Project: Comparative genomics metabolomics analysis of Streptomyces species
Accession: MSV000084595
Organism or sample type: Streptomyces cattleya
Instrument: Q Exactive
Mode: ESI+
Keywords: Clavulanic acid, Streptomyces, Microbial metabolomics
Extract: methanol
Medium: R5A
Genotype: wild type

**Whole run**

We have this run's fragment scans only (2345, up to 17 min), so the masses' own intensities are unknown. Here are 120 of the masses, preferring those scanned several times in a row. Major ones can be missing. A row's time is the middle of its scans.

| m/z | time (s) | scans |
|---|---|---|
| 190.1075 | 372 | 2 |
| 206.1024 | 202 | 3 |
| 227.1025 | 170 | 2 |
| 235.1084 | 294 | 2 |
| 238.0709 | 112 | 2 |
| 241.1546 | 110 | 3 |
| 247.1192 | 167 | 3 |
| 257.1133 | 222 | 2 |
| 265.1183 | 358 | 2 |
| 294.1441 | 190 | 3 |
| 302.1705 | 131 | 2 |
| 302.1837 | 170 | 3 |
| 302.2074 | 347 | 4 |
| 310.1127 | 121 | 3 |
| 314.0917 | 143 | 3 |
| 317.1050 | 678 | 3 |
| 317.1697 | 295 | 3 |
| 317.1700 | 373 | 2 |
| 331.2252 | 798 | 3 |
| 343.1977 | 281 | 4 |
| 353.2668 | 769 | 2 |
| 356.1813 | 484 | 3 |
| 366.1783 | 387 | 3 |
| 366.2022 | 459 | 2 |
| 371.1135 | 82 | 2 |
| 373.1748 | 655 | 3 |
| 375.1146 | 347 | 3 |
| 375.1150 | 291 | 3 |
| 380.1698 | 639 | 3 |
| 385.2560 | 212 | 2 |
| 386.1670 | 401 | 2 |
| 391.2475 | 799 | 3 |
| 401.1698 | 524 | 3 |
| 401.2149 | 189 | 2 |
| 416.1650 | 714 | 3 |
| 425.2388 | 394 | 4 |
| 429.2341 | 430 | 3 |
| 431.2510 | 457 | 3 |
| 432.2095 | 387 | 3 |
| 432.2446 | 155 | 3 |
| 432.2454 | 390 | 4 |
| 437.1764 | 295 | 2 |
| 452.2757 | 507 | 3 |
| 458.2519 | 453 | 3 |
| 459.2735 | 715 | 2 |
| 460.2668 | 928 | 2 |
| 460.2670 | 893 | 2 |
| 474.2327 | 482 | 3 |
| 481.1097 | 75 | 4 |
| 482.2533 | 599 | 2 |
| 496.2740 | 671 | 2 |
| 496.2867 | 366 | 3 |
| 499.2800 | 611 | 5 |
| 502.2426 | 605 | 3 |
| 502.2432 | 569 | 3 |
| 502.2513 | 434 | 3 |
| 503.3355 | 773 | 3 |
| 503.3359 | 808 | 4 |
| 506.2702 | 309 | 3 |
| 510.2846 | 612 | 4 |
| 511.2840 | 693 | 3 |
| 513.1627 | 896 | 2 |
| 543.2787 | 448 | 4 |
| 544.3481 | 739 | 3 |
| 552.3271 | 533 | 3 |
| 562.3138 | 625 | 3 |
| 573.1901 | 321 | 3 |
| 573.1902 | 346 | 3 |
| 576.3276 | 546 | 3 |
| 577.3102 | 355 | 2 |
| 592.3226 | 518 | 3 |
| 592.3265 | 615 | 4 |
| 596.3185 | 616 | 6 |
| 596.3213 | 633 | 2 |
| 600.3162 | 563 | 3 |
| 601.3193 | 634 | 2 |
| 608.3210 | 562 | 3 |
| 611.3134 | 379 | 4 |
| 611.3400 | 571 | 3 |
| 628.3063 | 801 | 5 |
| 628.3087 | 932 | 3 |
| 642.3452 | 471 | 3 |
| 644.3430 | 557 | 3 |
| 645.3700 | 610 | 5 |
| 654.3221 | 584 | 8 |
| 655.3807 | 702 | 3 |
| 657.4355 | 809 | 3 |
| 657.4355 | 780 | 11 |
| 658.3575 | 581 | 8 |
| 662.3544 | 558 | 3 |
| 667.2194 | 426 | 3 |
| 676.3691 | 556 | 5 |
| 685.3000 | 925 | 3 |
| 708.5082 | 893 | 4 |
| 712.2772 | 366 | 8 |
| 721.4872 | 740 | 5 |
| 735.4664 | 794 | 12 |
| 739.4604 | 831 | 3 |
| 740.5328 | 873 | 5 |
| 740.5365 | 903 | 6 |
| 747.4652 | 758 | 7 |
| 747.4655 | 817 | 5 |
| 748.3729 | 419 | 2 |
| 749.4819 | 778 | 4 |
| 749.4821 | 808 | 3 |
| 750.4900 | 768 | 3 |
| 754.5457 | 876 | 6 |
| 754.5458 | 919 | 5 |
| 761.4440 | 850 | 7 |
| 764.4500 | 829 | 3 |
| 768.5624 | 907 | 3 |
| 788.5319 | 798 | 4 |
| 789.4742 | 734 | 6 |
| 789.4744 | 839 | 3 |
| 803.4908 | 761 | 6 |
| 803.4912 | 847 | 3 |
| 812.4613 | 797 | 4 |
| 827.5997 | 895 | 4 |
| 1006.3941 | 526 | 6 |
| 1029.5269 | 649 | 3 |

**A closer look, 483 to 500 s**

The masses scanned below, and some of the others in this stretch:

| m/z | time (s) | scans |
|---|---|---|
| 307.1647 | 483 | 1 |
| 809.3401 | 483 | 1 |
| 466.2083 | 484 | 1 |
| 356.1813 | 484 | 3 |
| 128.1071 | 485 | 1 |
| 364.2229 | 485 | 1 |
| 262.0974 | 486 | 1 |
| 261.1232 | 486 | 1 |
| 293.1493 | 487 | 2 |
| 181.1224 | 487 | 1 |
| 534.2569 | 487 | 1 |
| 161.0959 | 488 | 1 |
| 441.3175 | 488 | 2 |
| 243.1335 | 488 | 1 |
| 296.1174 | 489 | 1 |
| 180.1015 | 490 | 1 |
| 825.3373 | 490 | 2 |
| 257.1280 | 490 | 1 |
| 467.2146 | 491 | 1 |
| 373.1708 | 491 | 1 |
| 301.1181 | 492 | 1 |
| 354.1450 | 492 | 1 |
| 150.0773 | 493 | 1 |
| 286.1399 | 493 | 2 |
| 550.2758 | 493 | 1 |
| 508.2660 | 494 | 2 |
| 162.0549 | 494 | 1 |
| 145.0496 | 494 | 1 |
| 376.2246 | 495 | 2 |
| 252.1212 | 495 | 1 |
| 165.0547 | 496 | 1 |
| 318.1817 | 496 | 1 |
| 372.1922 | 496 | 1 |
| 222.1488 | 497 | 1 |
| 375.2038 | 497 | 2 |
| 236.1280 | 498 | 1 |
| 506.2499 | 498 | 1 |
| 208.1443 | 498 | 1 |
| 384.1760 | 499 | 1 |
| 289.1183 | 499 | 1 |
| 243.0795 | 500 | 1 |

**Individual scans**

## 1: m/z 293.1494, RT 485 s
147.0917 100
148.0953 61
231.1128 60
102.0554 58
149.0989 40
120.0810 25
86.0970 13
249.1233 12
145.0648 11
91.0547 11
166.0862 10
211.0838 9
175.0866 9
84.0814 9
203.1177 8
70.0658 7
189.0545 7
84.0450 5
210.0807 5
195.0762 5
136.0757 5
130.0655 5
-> C15H21N2O4+; most likely C15H20N2O4 as [M+H]+. No structure assigned. A better scan would help confirm this. (p = 0.78).
Peak assignments: 249.1233 C13H17N2O3+ (C2H4O lost) | 231.1128 C13H15N2O2+ (C2H6O2 lost) | 203.1177 C12H15N2O+ (C3H6O3 lost) | 195.0762 C9H11N2O3+ (C6H10O lost) | 189.0545 C11H9O3+ | 175.0866 C10H11N2O+ | 166.0862 C9H12NO2+ | 147.0917 C9H11N2+ | 145.0648 C10H9O+ | 136.0757 C8H10NO+ | 130.0655 C9H8N+ | 120.0810 C8H10N+ | 102.0554 C4H8NO2+ | 91.0547 C7H7+ | 86.0970 C5H12N+ | 84.0814 C5H10N+ | 84.0450 C4H6NO+ | 70.0658 C4H8N+

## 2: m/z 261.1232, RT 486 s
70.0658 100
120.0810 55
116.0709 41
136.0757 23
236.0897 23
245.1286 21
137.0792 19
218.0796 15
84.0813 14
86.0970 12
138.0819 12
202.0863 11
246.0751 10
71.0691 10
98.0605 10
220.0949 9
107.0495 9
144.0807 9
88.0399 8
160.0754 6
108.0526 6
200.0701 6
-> C14H17N2O3+; most likely C14H16N2O3 as [M+H]+. No structure assigned. (p = 0.97). Class: Carboxylic acids and derivatives.
Peak assignments: 202.0863 C12H12NO2+ (C2H5NO lost) | 200.0701 C12H10NO2+ (C2H7NO lost) | 160.0754 C10H10NO+ | 144.0807 C10H10N+ | 136.0757 C8H10NO+ | 120.0810 C8H10N+ | 116.0709 C5H10NO2+ | 107.0495 C7H7O+ | 98.0605 C5H8NO+ | 88.0399 C3H6NO2+ | 86.0970 C5H12N+ | 84.0813 C5H10N+ | 70.0658 C4H8N+
Candidates for C14H16N2O3 [M+H]+, with the chance of each: 34% cyclo(tyrosyl-prolyl), O=C1NC(Cc2ccc(O)cc2)C(=O)N2CCCC12 | 66% not listed

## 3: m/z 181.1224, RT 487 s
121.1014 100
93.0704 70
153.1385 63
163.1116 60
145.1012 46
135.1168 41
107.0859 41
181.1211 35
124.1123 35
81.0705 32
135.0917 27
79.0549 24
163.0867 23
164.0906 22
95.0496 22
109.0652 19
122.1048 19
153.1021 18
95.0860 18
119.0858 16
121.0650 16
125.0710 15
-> Precursor loses H2O to 163.1116, 2 H2O to 145.1012, CH2O2 to 135.1168, C2H4O2 to 121.1014. Low-mass fragments fit 163.1116 C11H15O+, 153.1021 C8H13N2O+, 135.1168 C10H15+, 135.0917 C8H11N2+, 125.0710 C6H9N2O+, 124.1123 C8H14N+, 121.1014 C9H13+, 121.0650 C8H9O+, 119.0858 C9H11+, 109.0652 C7H9O+, 107.0859 C8H11+, 95.0860 C7H11+, 95.0496 C6H7O+, 93.0704 C7H9+, 81.0705 C6H9+, 79.0549 C6H7+.

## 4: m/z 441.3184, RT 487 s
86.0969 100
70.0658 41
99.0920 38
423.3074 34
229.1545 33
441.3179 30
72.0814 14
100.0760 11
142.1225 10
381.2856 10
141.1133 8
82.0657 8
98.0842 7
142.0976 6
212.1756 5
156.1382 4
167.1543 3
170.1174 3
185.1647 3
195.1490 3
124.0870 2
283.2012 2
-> [M+H]+ of C21H40N6O4; probably Leupeptin Pr-LL, CCC(=O)NC(CC(C)C)C(=O)NC(CC(C)C)C(=O)NC(C=O)CCCNC(=N)N or a near isomer. (p = 0.86). Class: Carboxylic acids and derivatives.
Peak assignments: 441.3179 precursor | 423.3074 C21H39N6O3+ (H2O lost) | 381.2856 C20H37N4O3+ (CH4N2O lost) | 229.1545 C11H21N2O3+ | 212.1756 C11H22N3O+ | 142.1225 C8H16NO+ | 142.0976 C6H12N3O+ | 141.1133 C6H13N4+ | 100.0760 C5H10NO+ | 99.0920 C5H11N2+ | 86.0969 C5H12N+ | 82.0657 C5H8N+ | 72.0814 C4H10N+ | 70.0658 C4H8N+

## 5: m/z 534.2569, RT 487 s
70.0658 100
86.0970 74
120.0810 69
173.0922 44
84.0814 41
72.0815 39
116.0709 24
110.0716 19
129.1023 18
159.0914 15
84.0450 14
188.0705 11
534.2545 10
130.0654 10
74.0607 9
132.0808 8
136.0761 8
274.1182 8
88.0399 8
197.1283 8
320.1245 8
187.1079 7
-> Low-mass fragments fit 173.0922 C7H13N2O3+, 136.0761 C8H10NO+, 132.0808 C9H10N+, 130.0654 C9H8N+, 129.1023 C6H13N2O+, 120.0810 C8H10N+, 116.0709 C5H10NO2+, 110.0716 C5H8N3+, 88.0399 C3H6NO2+, 86.0970 C5H12N+, 84.0814 C5H10N+, 84.0450 C4H6NO+. Commonly read as 120.0810 (phenylalanine immonium), 110.0716 (histidine immonium), 86.0970 (leucine or isoleucine immonium), though other structures fit.

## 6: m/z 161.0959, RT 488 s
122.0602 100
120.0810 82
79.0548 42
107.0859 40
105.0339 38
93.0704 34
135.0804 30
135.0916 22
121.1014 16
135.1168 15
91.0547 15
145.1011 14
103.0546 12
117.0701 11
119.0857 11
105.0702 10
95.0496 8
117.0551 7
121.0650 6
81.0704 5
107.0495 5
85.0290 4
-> Precursor loses C2H2O to 119.0857, C4H8 to 105.0339. Low-mass fragments fit 145.1011 C11H13+, 135.0804 C9H11O+, 121.1014 C9H13+, 121.0650 C8H9O+, 120.0810 C8H10N+, 119.0857 C9H11+, 117.0701 C9H9+, 107.0859 C8H11+, 105.0702 C8H9+, 103.0546 C8H7+, 95.0496 C6H7O+, 93.0704 C7H9+, 91.0547 C7H7+, 81.0704 C6H9+, 79.0548 C6H7+. Commonly read as 120.0810 (phenylalanine immonium), 91.0547 (benzyl or tropylium), though other structures fit.

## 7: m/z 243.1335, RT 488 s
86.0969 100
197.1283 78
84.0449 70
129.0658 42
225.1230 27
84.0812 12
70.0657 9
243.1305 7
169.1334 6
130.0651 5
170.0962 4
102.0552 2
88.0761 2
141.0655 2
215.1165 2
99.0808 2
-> C11H19N2O4+; most likely C11H18N2O4 as [M+H]+. No structure assigned. (p = 0.83). Class: Carboxylic acids and derivatives.
Peak assignments: 225.1230 C11H17N2O3+ (H2O lost) | 197.1283 C10H17N2O2+ (CH2O2 lost) | 169.1334 C9H17N2O+ (C2H2O3 lost) | 130.0651 C9H8N+ | 129.0658 C5H9N2O2+ | 86.0969 C5H12N+ | 84.0812 C5H10N+ | 84.0449 C4H6NO+ | 70.0657 C4H8N+
Candidates for C11H18N2O4 [M+H]+, with the chance of each: 4% 3-(5-butan-2-yl-3,6-dioxopiperazin-2-yl)propanoic acid, CCC(C)C1NC(=O)C(CCC(=O)O)NC1=O | 4% PyroglutamylIsoleucine, CCC(C)C(NC(=O)C1CCC(=O)N1)C(=O)O | 4% Pyroglutamylleucine, CC(C)CC(NC(=O)C1CCC(=O)N1)C(=O)O | 88% not listed

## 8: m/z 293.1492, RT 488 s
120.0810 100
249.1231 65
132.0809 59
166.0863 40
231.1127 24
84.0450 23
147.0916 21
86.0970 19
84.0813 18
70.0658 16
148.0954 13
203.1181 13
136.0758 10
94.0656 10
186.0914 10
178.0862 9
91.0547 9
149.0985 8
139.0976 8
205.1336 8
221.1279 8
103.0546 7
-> C15H21N2O4+; most likely C15H20N2O4 as [M+H]+. No structure assigned. (p = 0.83). Class: Carboxylic acids and derivatives.
Peak assignments: 249.1231 C13H17N2O3+ (C2H4O lost) | 231.1127 C13H15N2O2+ (C2H6O2 lost) | 221.1279 C12H17N2O2+ (C3H4O2 lost) | 205.1336 C12H17N2O+ (C3H4O3 lost) | 203.1181 C12H15N2O+ (C3H6O3 lost) | 186.0914 C12H12NO+ | 178.0862 C10H12NO2+ | 166.0863 C9H12NO2+ | 147.0916 C9H11N2+ | 136.0758 C8H10NO+ | 132.0809 C9H10N+ | 120.0810 C8H10N+ | 103.0546 C8H7+ | 94.0656 C6H8N+ | 91.0547 C7H7+ | 86.0970 C5H12N+ | 84.0813 C5H10N+ | 84.0450 C4H6NO+ | 70.0658 C4H8N+

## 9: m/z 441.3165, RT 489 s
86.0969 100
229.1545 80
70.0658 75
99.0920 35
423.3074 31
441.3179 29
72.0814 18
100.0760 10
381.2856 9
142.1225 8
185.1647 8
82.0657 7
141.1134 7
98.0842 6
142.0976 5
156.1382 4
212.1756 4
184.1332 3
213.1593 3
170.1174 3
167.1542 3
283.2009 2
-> [M+H]+ of C21H40N6O4; probably Leupeptin Pr-LL, CCC(=O)NC(CC(C)C)C(=O)NC(CC(C)C)C(=O)NC(C=O)CCCNC(=N)N or a near isomer. (p = 0.85). Class: Carboxylic acids and derivatives.
Peak assignments: 441.3179 precursor | 423.3074 C21H39N6O3+ (H2O lost) | 381.2856 C20H37N4O3+ (CH4N2O lost) | 229.1545 C11H21N2O3+ | 185.1647 C10H21N2O+ | 156.1382 C9H18NO+ | 142.1225 C8H16NO+ | 142.0976 C6H12N3O+ | 141.1134 C6H13N4+ | 100.0760 C5H10NO+ | 99.0920 C5H11N2+ | 86.0969 C5H12N+ | 82.0657 C5H8N+ | 72.0814 C4H10N+ | 70.0658 C4H8N+

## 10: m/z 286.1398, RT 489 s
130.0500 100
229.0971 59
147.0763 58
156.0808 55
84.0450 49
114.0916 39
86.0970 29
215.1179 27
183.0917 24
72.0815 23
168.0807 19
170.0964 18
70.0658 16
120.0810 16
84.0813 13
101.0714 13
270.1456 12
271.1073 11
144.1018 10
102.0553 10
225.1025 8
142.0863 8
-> C12H20N3O5+; most likely C12H19N3O5 as [M+H]+. No structure assigned. A better scan would help confirm this. (p = 0.72).
Peak assignments: 156.0808 C11H10N+ | 147.0763 C5H11N2O3+ | 144.1018 C7H14NO2+ | 142.0863 C7H12NO2+ | 130.0500 C5H8NO3+ | 120.0810 C8H10N+ | 114.0916 C6H12NO+ | 102.0553 C4H8NO2+ | 101.0714 C4H9N2O+ | 86.0970 C5H12N+ | 84.0813 C5H10N+ | 84.0450 C4H6NO+ | 72.0815 C4H10N+ | 70.0658 C4H8N+

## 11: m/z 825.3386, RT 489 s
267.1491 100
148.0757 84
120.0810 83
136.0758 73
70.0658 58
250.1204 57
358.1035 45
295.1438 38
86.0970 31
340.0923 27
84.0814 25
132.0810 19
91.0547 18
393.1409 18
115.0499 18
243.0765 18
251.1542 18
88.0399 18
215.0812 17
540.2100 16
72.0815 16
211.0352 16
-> Low-mass fragments fit 148.0757 C9H10NO+, 136.0758 C8H10NO+, 132.0810 C9H10N+, 120.0810 C8H10N+, 115.0499 C4H7N2O2+, 91.0547 C7H7+, 88.0399 C3H6NO2+, 86.0970 C5H12N+, 84.0814 C5H10N+. Commonly read as 136.0758 (tyrosine immonium), 120.0810 (phenylalanine immonium), 91.0547 (benzyl or tropylium), though other structures fit.

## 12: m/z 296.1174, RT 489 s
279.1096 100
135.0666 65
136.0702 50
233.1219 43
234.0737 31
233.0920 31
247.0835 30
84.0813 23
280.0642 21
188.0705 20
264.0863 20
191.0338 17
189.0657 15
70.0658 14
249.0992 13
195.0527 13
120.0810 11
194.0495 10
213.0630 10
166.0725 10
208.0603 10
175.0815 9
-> Low-mass fragments fit 166.0725 C6H8N5O+, 135.0666 C6H7N4+, 120.0810 C8H10N+, 84.0813 C5H10N+. Commonly read as 84.0813 (lysine or pipecolate immonium), though other structures fit.

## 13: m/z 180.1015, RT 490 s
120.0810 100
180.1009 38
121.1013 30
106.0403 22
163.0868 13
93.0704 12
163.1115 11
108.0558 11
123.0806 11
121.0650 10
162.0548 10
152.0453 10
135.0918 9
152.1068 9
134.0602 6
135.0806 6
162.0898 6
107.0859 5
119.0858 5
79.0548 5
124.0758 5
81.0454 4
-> Ion formula C10H14NO2+; adduct and structure open. (p = 0.96).
Peak assignments: 180.1009 precursor | 152.1068 C9H14NO+ (CO lost) | 135.0806 C9H11O+ (CH3NO lost) | 134.0602 C8H8NO+ (C2H6O lost) | 124.0758 C7H10NO+ (C3H4O lost) | 123.0806 C8H11O+ (C2H3NO lost) | 121.1013 C9H13+ (CHNO2 lost) | 121.0650 C8H9O+ (C2H5NO lost) | 120.0810 C8H10N+ (C2H4O2 lost) | 119.0858 C9H11+ (CH3NO2 lost) | 107.0859 C8H11+ (C2H3NO2 lost) | 93.0704 C7H9+ (C3H5NO2 lost) | 79.0548 C6H7+

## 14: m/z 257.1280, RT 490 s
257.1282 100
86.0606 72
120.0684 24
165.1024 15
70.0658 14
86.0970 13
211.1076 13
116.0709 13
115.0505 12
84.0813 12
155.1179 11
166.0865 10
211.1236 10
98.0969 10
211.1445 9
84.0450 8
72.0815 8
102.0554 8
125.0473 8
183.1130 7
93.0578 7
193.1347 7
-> Best ion formula, uncertain: C15H17N2O2+. A better scan would help confirm this. (p = 0.62).
Peak assignments: 257.1282 precursor | 211.1236 C14H15N2+ (CH2O2 lost) | 166.0865 C9H12NO2+ (C6H5N lost) | 165.1024 C9H13N2O+ (C6H4O lost) | 125.0473 C6H7NO2+• | 120.0684 C7H8N2+• | 116.0709 C5H10NO2+ | 115.0505 C4H7N2O2+ | 102.0554 C4H8NO2+ | 98.0969 C6H12N+ | 86.0970 C5H12N+ | 86.0606 C4H8NO+ | 84.0813 C5H10N+ | 84.0450 C4H6NO+ | 72.0815 C4H10N+ | 70.0658 C4H8N+

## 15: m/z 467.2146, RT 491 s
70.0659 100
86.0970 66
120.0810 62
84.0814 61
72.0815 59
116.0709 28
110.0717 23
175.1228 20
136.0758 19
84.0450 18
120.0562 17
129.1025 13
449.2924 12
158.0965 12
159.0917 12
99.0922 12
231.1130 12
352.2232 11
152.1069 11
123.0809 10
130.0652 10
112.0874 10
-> Low-mass fragments fit 159.0917 C10H11N2+, 158.0965 C11H12N+, 152.1069 C9H14NO+, 136.0758 C8H10NO+, 130.0652 C9H8N+, 129.1025 C6H13N2O+, 123.0809 C8H11O+, 120.0810 C8H10N+, 120.0562 C6H6N3+, 116.0709 C5H10NO2+, 112.0874 C5H10N3+, 110.0717 C5H8N3+, 99.0922 C5H11N2+, 86.0970 C5H12N+, 84.0814 C5H10N+, 84.0450 C4H6NO+. Commonly read as 136.0758 (tyrosine immonium), 120.0810 (phenylalanine immonium), 110.0717 (histidine immonium), though other structures fit.

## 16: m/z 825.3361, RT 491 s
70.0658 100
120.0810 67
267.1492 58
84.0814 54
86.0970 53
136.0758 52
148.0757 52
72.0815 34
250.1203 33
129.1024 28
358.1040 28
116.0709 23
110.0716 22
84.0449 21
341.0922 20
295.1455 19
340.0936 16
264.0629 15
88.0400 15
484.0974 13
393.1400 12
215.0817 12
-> Low-mass fragments fit 136.0758 C8H10NO+, 129.1024 C6H13N2O+, 120.0810 C8H10N+, 116.0709 C5H10NO2+, 110.0716 C5H8N3+, 86.0970 C5H12N+, 84.0814 C5H10N+, 84.0449 C4H6NO+. Commonly read as 136.0758 (tyrosine immonium), 120.0810 (phenylalanine immonium), 110.0716 (histidine immonium), though other structures fit.

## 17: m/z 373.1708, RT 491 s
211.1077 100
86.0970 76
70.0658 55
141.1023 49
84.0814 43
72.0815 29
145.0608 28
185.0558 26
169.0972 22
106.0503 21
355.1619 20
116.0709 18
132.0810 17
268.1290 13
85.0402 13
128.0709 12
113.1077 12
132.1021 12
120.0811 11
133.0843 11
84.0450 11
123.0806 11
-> Precursor loses H2O to 355.1619. Low-mass fragments fit 169.0972 C8H13N2O2+, 145.0608 C5H9N2O3+, 141.1023 C7H13N2O+, 132.1021 C6H14NO2+, 132.0810 C9H10N+, 128.0709 C6H10NO2+, 123.0806 C8H11O+, 120.0811 C8H10N+, 116.0709 C5H10NO2+, 113.1077 C6H13N2+, 106.0503 C3H8NO3+, 86.0970 C5H12N+, 85.0402 C3H5N2O+, 84.0814 C5H10N+, 84.0450 C4H6NO+. Commonly read as 86.0970 (leucine or isoleucine immonium), 84.0814 (lysine or pipecolate immonium), though other structures fit.

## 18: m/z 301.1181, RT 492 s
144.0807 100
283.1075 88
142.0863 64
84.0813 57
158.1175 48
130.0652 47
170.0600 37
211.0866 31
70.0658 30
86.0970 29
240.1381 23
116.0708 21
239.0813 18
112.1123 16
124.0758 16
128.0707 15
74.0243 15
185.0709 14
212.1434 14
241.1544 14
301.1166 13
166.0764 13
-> C16H17N2O4+; most likely C16H16N2O4 as [M+H]+. No structure assigned. (p = 0.87).
Peak assignments: 301.1166 precursor | 283.1075 C16H15N2O3+ (H2O lost) | 239.0813 C14H11N2O2+ (C2H6O2 lost) | 211.0866 C13H11N2O+ (C3H6O3 lost) | 185.0709 C11H9N2O+ | 170.0600 C11H8NO+ | 144.0807 C10H10N+ | 142.0863 C7H12NO2+ | 130.0652 C9H8N+ | 128.0707 C6H10NO2+ | 124.0758 C7H10NO+ | 116.0708 C5H10NO2+ | 84.0813 C5H10N+ | 74.0243 C2H4NO2+ | 70.0658 C4H8N+

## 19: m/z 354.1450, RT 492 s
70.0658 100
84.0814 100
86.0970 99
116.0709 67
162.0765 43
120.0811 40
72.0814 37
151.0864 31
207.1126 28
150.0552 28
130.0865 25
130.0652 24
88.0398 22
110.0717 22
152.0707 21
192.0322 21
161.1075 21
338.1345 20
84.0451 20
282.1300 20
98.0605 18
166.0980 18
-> Best ion formula, uncertain: C19H20N3O4+. This ion alone may not settle the call. (p = 0.63).
Peak assignments: 207.1126 C11H15N2O2+ | 166.0980 C8H12N3O+ | 162.0765 C6H12NO4+ | 161.1075 C10H13N2+ | 152.0707 C8H10NO2+ | 151.0864 C8H11N2O+ | 150.0552 C8H8NO2+ | 130.0865 C6H12NO2+ | 130.0652 C9H8N+ | 120.0811 C8H10N+ | 116.0709 C5H10NO2+ | 110.0717 C5H8N3+ | 98.0605 C5H8NO+ | 88.0398 C3H6NO2+ | 86.0970 C5H12N+ | 84.0814 C5H10N+ | 84.0451 C4H6NO+ | 72.0814 C4H10N+ | 70.0658 C4H8N+

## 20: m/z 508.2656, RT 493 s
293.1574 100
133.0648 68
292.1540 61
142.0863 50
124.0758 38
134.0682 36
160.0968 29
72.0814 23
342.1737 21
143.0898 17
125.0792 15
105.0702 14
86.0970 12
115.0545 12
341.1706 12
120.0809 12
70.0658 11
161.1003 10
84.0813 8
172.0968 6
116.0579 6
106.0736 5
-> Low-mass fragments fit 172.0968 C8H14NO3+, 160.0968 C7H14NO3+, 142.0863 C7H12NO2+, 124.0758 C7H10NO+, 120.0809 C8H10N+, 115.0545 C9H7+, 105.0702 C8H9+, 86.0970 C5H12N+, 84.0813 C5H10N+.

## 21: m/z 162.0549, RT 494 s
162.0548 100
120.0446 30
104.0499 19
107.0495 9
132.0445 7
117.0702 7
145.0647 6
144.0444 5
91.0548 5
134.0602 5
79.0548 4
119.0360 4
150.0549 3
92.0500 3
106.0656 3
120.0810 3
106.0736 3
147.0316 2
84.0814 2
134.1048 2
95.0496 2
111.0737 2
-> Ion formula C9H8NO2+; adduct and structure open. (p = 1.00).
Peak assignments: 162.0548 precursor | 144.0444 C9H6NO+ (H2O lost) | 134.0602 C8H8NO+ (CO lost) | 132.0445 C8H6NO+ (CH2O lost) | 120.0446 C7H6NO+ (C2H2O lost) | 119.0360 C7H5NO+• | 107.0495 C7H7O+ (C2HNO lost) | 106.0656 C7H8N+ (C2O2 lost) | 104.0499 C7H6N+ (C2H2O2 lost) | 95.0496 C6H7O+ (C3HNO lost) | 92.0500 C6H6N+ (C3H2O2 lost) | 91.0548 C7H7+ (C2HNO2 lost) | 79.0548 C6H7+ (C3HNO2 lost)

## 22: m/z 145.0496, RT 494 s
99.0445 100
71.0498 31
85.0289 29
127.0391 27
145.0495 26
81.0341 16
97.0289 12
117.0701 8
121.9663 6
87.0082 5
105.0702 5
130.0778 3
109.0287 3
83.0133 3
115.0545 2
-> Ion formula C6H9O4+; adduct and structure open. (p = 1.00).
Peak assignments: 145.0495 precursor | 127.0391 C6H7O3+ (H2O lost) | 99.0445 C5H7O2+ (CH2O2 lost) | 97.0289 C5H5O2+ (CH4O2 lost) | 87.0082 C3H3O3+ (C3H6O lost) | 85.0289 C4H5O2+ (C2H4O2 lost) | 81.0341 C5H5O+ (CH2O2 + H2O lost) | 71.0498 C4H7O+ (C2H2O3 lost)

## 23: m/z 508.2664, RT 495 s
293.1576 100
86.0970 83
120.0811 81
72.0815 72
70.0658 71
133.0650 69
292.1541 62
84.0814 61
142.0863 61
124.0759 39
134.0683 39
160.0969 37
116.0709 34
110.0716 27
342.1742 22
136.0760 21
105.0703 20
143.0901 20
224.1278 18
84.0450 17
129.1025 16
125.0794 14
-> Low-mass fragments fit 160.0969 C7H14NO3+, 142.0863 C7H12NO2+, 136.0760 C8H10NO+, 129.1025 C6H13N2O+, 124.0759 C7H10NO+, 120.0811 C8H10N+, 116.0709 C5H10NO2+, 110.0716 C5H8N3+, 105.0703 C8H9+, 86.0970 C5H12N+, 84.0814 C5H10N+, 84.0450 C4H6NO+. Commonly read as 136.0760 (tyrosine immonium), 120.0811 (phenylalanine immonium), 110.0716 (histidine immonium), though other structures fit.

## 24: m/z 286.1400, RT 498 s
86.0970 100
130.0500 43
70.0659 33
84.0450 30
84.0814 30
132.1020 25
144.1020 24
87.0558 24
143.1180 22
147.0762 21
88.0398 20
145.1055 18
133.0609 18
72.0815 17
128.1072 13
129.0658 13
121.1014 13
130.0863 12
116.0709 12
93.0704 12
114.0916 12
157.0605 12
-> C12H20N3O5+; most likely C12H19N3O5 as [M+H]+. No structure assigned. A better scan would help confirm this. (p = 0.72).
Peak assignments: 157.0605 C6H9N2O3+ | 147.0762 C5H11N2O3+ | 144.1020 C7H14NO2+ | 143.1180 C7H15N2O+ | 133.0609 C4H9N2O3+ | 132.1020 C6H14NO2+ | 130.0863 C6H12NO2+ | 130.0500 C5H8NO3+ | 129.0658 C5H9N2O2+ | 128.1072 C7H14NO+ | 121.1014 C9H13+ | 116.0709 C5H10NO2+ | 114.0916 C6H12NO+ | 93.0704 C7H9+ | 88.0398 C3H6NO2+ | 87.0558 C3H7N2O+ | 86.0970 C5H12N+ | 84.0814 C5H10N+ | 84.0450 C4H6NO+ | 72.0815 C4H10N+ | 70.0659 C4H8N+

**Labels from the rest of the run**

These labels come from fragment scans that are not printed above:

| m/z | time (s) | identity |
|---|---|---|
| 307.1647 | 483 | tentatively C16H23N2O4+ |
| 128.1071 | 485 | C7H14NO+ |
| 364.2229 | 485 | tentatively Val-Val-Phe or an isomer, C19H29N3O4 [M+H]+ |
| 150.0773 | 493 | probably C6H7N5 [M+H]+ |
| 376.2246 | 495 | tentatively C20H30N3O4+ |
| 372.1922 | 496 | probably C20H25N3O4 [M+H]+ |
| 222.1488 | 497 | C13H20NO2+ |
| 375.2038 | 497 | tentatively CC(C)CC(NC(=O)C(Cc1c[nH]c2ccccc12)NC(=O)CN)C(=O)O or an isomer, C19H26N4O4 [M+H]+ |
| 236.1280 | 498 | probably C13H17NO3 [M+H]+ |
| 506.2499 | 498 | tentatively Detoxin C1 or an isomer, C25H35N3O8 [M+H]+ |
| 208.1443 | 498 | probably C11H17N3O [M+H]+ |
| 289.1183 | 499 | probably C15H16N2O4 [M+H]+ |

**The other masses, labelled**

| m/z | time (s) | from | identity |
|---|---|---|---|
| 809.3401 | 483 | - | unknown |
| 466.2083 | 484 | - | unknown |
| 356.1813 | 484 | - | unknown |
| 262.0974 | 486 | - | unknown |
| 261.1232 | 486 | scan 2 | probably C14H16N2O3 [M+H]+ |
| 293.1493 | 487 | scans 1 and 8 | probably C15H20N2O4 [M+H]+ |
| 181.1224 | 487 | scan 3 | unknown |
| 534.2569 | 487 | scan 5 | unknown |
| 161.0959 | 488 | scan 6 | unknown |
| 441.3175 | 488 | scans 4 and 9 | likely Leupeptin Pr-LL or an isomer, C21H40N6O4 [M+H]+, usually a lab contaminant |
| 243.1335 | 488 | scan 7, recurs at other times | probably C11H18N2O4 [M+H]+ (perhaps background, or a peak's tail) |
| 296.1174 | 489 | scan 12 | unknown |
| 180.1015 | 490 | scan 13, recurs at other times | C10H14NO2+ (perhaps background, or a peak's tail) |
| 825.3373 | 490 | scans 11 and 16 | unknown |
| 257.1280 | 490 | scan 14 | tentatively C15H17N2O2+ |
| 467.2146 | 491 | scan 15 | unknown |
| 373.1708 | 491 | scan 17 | unknown |
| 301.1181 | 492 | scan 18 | probably C16H16N2O4 [M+H]+ |
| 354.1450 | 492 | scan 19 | tentatively C19H20N3O4+ |
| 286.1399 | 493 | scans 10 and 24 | probably C12H19N3O5 [M+H]+ |
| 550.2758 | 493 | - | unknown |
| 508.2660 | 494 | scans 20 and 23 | unknown |
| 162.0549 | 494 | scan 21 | C9H8NO2+ |
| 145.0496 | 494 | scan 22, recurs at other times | C6H9O4+ (perhaps background, or a peak's tail) |
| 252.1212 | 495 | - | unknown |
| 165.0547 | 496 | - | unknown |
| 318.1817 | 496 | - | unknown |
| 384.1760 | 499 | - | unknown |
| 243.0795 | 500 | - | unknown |